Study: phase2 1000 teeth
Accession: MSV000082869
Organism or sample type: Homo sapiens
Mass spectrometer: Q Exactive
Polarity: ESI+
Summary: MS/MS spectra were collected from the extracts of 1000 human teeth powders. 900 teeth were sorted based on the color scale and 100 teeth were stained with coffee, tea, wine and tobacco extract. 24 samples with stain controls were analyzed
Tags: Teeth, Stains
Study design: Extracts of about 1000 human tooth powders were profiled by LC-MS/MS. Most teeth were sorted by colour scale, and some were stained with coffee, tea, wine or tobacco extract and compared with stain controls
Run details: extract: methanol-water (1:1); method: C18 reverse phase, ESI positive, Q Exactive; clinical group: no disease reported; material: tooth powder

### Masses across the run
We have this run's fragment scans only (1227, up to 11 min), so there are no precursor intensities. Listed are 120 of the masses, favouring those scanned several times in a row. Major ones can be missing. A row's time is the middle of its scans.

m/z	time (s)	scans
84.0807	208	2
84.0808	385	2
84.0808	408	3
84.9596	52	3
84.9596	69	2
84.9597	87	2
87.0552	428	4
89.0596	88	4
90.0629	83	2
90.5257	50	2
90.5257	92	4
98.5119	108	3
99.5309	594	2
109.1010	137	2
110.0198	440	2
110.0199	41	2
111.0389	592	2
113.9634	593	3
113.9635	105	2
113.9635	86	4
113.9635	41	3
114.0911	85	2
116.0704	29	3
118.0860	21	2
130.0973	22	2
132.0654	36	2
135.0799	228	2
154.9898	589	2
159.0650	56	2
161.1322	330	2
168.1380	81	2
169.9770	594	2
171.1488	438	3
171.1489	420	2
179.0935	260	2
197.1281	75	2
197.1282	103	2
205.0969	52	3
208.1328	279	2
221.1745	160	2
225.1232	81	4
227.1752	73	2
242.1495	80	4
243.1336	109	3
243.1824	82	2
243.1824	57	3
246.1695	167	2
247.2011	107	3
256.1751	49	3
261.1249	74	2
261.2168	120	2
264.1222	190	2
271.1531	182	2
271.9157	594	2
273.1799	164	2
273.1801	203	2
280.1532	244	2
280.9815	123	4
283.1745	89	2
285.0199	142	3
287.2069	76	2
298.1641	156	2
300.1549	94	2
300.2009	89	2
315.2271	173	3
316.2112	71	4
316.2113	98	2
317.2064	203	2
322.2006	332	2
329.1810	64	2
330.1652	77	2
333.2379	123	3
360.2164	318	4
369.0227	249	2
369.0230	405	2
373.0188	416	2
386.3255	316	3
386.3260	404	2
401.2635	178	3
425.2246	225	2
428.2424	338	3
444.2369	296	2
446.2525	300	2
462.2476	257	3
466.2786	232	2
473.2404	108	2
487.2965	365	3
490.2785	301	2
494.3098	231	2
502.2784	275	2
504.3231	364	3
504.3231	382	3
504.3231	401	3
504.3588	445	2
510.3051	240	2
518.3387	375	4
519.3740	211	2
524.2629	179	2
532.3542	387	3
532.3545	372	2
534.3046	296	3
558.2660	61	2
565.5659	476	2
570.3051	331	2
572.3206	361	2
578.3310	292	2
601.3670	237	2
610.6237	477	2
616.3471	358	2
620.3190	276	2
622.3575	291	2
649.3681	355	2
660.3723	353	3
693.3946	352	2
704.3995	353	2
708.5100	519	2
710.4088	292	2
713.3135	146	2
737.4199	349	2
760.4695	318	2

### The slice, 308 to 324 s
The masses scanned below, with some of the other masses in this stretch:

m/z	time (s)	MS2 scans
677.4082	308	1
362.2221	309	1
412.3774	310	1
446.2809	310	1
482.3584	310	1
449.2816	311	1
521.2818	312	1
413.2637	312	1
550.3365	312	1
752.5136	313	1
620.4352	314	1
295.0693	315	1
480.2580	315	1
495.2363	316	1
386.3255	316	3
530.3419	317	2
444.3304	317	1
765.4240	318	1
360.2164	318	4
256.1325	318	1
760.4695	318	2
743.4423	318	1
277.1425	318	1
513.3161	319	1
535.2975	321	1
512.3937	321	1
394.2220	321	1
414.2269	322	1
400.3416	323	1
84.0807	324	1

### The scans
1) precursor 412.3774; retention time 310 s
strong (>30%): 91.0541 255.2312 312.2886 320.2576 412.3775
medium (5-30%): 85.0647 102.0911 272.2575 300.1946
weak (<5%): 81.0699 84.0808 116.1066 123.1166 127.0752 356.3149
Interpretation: C25H50NO3+; most likely C25H49NO3 as [M+H]+. No structure assigned. (p = 0.84). Class: Fatty Acyls. This scan alone may not settle the call.
Structure candidates for C25H49NO3 [M+H]+, most likely first:
CCCCCCCCCCCCCC(=O)OCCN1C(C)(C)CC(O)CC1(C)C (in silico), p=0.16
none of these, p=0.84
Peak formulas, by exact mass:
m/z 412.3775 C25H50NO3+ precursor
m/z 312.2886 C19H38NO2+
m/z 272.2575 C16H34NO2+
m/z 255.2312 C16H31O2+
m/z 123.1166 C9H15+
m/z 102.0911 C5H12NO+
m/z 91.0541 C7H7+
m/z 85.0647 C5H9O+

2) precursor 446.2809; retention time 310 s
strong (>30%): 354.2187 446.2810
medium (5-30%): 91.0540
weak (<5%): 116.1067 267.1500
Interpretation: Tentatively Strepthonium A, CC(C)(C)CC(C)(C)c1ccc(OCCOCC[N+](C)(C)Cc2ccccc2)c(Cl)c1 (C27H41ClNO2, [M]+). (p = 0.65). Class: Benzene and substituted derivatives.
Structure candidates for C27H41ClNO2 [M]+, most likely first:
Strepthonium A, CC(C)(C)CC(C)(C)c1ccc(OCCOCC[N+](C)(C)Cc2ccccc2)c(Cl)c1, p=0.65
none of these, p=0.35
Peak formulas, by exact mass:
m/z 446.2810 C27H41ClNO2+ precursor
m/z 354.2187 C20H33ClNO2+ loss of C7H8
m/z 267.1500 C16H24ClO+
m/z 91.0540 C7H7+

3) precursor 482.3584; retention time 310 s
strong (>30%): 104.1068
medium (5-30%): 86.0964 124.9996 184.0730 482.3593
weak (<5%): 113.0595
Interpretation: Likely the lipid LPC O-16:0 (C24H52NO6P, [M+H]+). (p = 0.84).
Peak formulas, by exact mass:
m/z 482.3593 C24H53NO6P+ precursor
m/z 184.0730 C5H15NO4P+
m/z 124.9996 C2H6O4P+
m/z 104.1068 C5H14NO+
m/z 86.0964 C5H12N+

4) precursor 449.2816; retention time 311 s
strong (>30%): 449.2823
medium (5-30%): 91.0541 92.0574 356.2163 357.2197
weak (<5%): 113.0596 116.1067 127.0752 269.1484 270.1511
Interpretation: Fragments with one fitting formula: 113.0596 C6H9O2+, 91.0541 C7H7+. Commonly read as 91.0541 (benzyl or tropylium), though other structures fit. Formula candidates: C25H41N2O3S+ 0.10. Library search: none.

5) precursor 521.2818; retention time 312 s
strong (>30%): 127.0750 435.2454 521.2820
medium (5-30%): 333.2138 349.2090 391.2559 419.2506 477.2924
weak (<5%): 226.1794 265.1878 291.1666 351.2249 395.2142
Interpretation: Tentatively C=C(C)C(=O)OCC(C)OC(=O)NCC(C)(C)CC(C)CCNC(=O)OCC(C)OC(=O)C(=C)C or a related isomer (C25H42N2O8, [M+Na]+). (p = 0.50).
Peak formulas, by exact mass:
m/z 521.2820 C25H42N2NaO8+ precursor
m/z 477.2924 C24H42N2NaO6+ loss of CO2
m/z 435.2454 C21H36N2NaO6+ loss of C4H6O2
m/z 419.2506 C21H36N2NaO5+
m/z 391.2559 C20H36N2NaO4+
m/z 349.2090 C17H30N2NaO4+
m/z 333.2138 C17H30N2NaO3+
m/z 291.1666 C14H24N2NaO3+
m/z 265.1878 C13H26N2NaO2+
m/z 127.0750 C7H11O2+

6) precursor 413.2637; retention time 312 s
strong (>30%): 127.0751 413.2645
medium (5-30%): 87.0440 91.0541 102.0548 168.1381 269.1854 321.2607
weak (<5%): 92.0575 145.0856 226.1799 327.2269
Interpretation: C21H37N2O6+; most likely C21H36N2O6 as [M+H]+. No structure assigned. (p = 0.75). Class: Carboxylic acids and derivatives.
Peak formulas, by exact mass:
m/z 413.2645 C21H37N2O6+ precursor
m/z 269.1854 C14H25N2O3+
m/z 168.1381 C10H18NO+
m/z 127.0751 C7H11O2+
m/z 102.0548 C4H8NO2+
m/z 91.0541 C7H7+
m/z 87.0440 C4H7O2+

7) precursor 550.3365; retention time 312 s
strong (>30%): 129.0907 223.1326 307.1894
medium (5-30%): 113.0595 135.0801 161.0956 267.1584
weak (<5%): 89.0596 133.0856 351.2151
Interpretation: Likely CC1(C)C(=O)C(O)=CC2C1=CCC1C2(C)C(=O)CC2(C)C(C(C)(O)C(=O)CC(O)C(C)(C)O)C(O)CC12C (C30H44O8, [M+NH4]+). (p = 0.70). Class: Steroids and steroid derivatives.
Structure candidates for C30H44O8 [M+NH4]+, most likely first:
CC1(C)C(=O)C(O)=CC2C1=CCC1C2(C)C(=O)CC2(C)C(C(C)(O)C(=O)CC(O)C(C)(C)O)C(O)CC12C, p=0.70
none of these, p=0.30
Peak formulas, by exact mass:
m/z 351.2151 C20H31O5+
m/z 307.1894 C18H27O4+
m/z 267.1584 C15H23O4+
m/z 223.1326 C13H19O3+
m/z 161.0956 C11H13O+
m/z 135.0801 C9H11O+
m/z 129.0907 C7H13O2+
m/z 113.0595 C6H9O2+

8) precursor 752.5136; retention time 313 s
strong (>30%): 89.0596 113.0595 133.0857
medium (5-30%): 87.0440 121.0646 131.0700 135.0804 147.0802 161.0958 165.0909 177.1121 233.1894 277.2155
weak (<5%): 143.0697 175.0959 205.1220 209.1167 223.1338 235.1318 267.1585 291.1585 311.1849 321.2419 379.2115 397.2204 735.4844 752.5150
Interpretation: Tentatively CC(C)(C)CC(C)(C)c1ccc(OCCOCCOCCOCCOCCOCCOCCOCCOCCOCCOCCOCCO)cc1 or a related isomer (C38H70O13, [M+NH4]+). (p = 0.51). Class: Benzene and substituted derivatives.
Structure candidates for C38H70O13 [M+NH4]+, most likely first:
CC(C)(C)CC(C)(C)c1ccc(OCCOCCOCCOCCOCCOCCOCCOCCOCCOCCOCCOCCO)cc1, p=0.36
CCCCCCCCc1ccc(OCCOCCOCCOCCOCCOCCOCCOCCOCCOCCOCCOCCO)cc1, p=0.07
none of these, p=0.57
Peak formulas, by exact mass:
m/z 752.5150 C38H74NO13+ precursor
m/z 277.2155 C18H29O2+
m/z 233.1894 C16H25O+
m/z 177.1121 C8H17O4+
m/z 165.0909 C10H13O2+
m/z 161.0958 C11H13O+
m/z 147.0802 C10H11O+
m/z 135.0804 C9H11O+
m/z 133.0857 C6H13O3+
m/z 131.0700 C6H11O3+
m/z 121.0646 C8H9O+
m/z 113.0595 C6H9O2+
m/z 89.0596 C4H9O2+
m/z 87.0440 C4H7O2+

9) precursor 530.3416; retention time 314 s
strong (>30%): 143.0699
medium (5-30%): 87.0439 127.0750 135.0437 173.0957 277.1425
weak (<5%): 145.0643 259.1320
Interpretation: Best ion formula, uncertain: C26H48N3O8+. This scan alone may not settle the call. (p = 0.69).
Peak formulas, by exact mass:
m/z 277.1425 C16H21O4+
m/z 259.1320 C16H19O3+
m/z 173.0957 C12H13O+
m/z 143.0699 C7H11O3+
m/z 135.0437 C8H7O2+
m/z 127.0750 C7H11O2+
m/z 87.0439 C4H7O2+

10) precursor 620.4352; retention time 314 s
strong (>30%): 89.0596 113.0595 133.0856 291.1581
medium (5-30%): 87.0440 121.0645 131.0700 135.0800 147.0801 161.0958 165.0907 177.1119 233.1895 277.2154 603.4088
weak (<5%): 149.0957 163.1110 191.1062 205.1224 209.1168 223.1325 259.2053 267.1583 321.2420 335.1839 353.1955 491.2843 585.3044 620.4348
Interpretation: C32H62NO10+; most likely C32H58O10 as [M+NH4]+. No structure assigned. (p = 0.87). Class: Phenol ethers.
Structure candidates for C32H58O10 [M+NH4]+, most likely first:
CCCCCCCCc1ccc(OCCOCCOCCOCCOCCOCCOCCOCCOCCO)cc1, p=0.38
CC(C)CCCCCc1ccc(OCCOCCOCCOCCOCCOCCOCCOCCOCCO)cc1, p=0.08
none of these, p=0.54
Peak formulas, by exact mass:
m/z 620.4348 C32H62NO10+ precursor
m/z 603.4088 C32H59O10+ loss of NH3
m/z 321.2420 C20H33O3+
m/z 291.1581 C17H23O4+
m/z 277.2154 C18H29O2+
m/z 233.1895 C16H25O+
m/z 177.1119 C8H17O4+
m/z 165.0907 C10H13O2+
m/z 161.0958 C11H13O+
m/z 147.0801 C10H11O+
m/z 135.0800 C9H11O+
m/z 133.0856 C6H13O3+
m/z 131.0700 C6H11O3+
m/z 121.0645 C8H9O+
m/z 113.0595 C6H9O2+
m/z 89.0596 C4H9O2+
m/z 87.0440 C4H7O2+

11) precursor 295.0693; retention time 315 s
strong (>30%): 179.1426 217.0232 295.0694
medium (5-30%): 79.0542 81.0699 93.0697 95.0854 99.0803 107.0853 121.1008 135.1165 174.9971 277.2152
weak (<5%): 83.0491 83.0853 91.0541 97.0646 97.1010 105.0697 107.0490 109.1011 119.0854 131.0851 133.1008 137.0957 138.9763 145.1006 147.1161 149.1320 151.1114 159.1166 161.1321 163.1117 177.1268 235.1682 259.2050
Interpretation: The ion is C18H16PS+. This scan alone may not settle the call.

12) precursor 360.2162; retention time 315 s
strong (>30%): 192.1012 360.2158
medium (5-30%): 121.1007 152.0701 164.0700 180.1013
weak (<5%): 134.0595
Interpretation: The ion is C21H30NO4+. (p = 1.00).
Peak formulas, by exact mass:
m/z 360.2158 C21H30NO4+ precursor
m/z 192.1012 C11H14NO2+
m/z 180.1013 C10H14NO2+
m/z 164.0700 C9H10NO2+
m/z 152.0701 C8H10NO2+
m/z 121.1007 C9H13+

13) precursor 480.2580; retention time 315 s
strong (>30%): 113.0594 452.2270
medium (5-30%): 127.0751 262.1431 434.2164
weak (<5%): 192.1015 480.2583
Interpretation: Best ion formula, uncertain: C25H38NO8+. (p = 0.86).
Peak formulas, by exact mass:
m/z 480.2583 C25H38NO8+ precursor
m/z 452.2270 C23H34NO8+ loss of C2H4
m/z 434.2164 C23H32NO7+ loss of C2H6O
m/z 262.1431 C15H20NO3+
m/z 192.1015 C11H14NO2+
m/z 127.0751 C7H11O2+
m/z 113.0594 C6H9O2+

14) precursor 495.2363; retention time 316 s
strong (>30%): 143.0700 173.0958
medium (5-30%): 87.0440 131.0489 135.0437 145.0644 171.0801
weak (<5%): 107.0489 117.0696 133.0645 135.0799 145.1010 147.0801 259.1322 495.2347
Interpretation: The ion is C29H35O7+. (p = 1.00). Class: Benzene and substituted derivatives.
Peak formulas, by exact mass:
m/z 495.2347 C29H35O7+ precursor
m/z 259.1322 C16H19O3+
m/z 173.0958 C12H13O+
m/z 171.0801 C12H11O+
m/z 145.0644 C10H9O+
m/z 143.0700 C7H11O3+
m/z 135.0437 C8H7O2+
m/z 133.0645 C9H9O+
m/z 131.0489 C9H7O+
m/z 107.0489 C7H7O+
m/z 87.0440 C4H7O2+

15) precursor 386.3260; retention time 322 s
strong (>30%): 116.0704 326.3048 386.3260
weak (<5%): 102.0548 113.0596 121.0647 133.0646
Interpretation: The ion is C22H44NO4+. (p = 1.00).
Peak formulas, by exact mass:
m/z 386.3260 C22H44NO4+ precursor
m/z 326.3048 C20H40NO2+ loss of C2H4O2
m/z 116.0704 C5H10NO2+
m/z 113.0596 C6H9O2+

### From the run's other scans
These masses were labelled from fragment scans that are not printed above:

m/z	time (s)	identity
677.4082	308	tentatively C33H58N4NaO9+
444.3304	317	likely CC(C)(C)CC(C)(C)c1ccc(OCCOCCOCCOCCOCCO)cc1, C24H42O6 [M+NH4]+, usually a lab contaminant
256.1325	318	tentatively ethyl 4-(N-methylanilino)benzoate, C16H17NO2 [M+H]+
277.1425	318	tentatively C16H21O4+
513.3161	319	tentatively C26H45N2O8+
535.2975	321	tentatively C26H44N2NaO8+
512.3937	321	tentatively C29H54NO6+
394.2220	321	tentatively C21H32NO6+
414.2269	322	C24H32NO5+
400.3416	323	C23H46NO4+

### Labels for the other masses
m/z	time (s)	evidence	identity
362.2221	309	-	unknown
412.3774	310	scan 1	probably C25H49NO3 [M+H]+
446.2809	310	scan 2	tentatively Strepthonium A, C27H41ClNO2 [M]+
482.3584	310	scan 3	likely LPC O-16:0, C24H52NO6P [M+H]+
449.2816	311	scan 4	unknown
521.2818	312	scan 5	tentatively C=C(C)C(=O)OCC(C)OC(=O)NCC(C)(C)CC(C)CCNC(=O)OCC(C)OC(=O)C(=C)C or an isomer, C25H42N2O8 [M+Na]+
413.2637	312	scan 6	probably C21H36N2O6 [M+H]+
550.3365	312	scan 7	likely CC1(C)C(=O)C(O)=CC2C1=CCC1C2(C)C(=O)CC2(C)C(C(C)(O)C(=O)CC(O)C(C)(C)O)C(O)CC12C, C30H44O8 [M+NH4]+
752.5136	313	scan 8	tentatively CC(C)(C)CC(C)(C)c1ccc(OCCOCCOCCOCCOCCOCCOCCOCCOCCOCCOCCOCCO)cc1 or an isomer, C38H70O13 [M+NH4]+, usually a lab contaminant
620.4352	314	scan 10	probably C32H58O10 [M+NH4]+
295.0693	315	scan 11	probably C18H16PS+
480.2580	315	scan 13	tentatively C25H38NO8+
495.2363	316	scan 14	C29H35O7+
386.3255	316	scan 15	C22H44NO4+
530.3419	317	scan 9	tentatively C26H48N3O8+
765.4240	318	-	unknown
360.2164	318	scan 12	C21H30NO4+
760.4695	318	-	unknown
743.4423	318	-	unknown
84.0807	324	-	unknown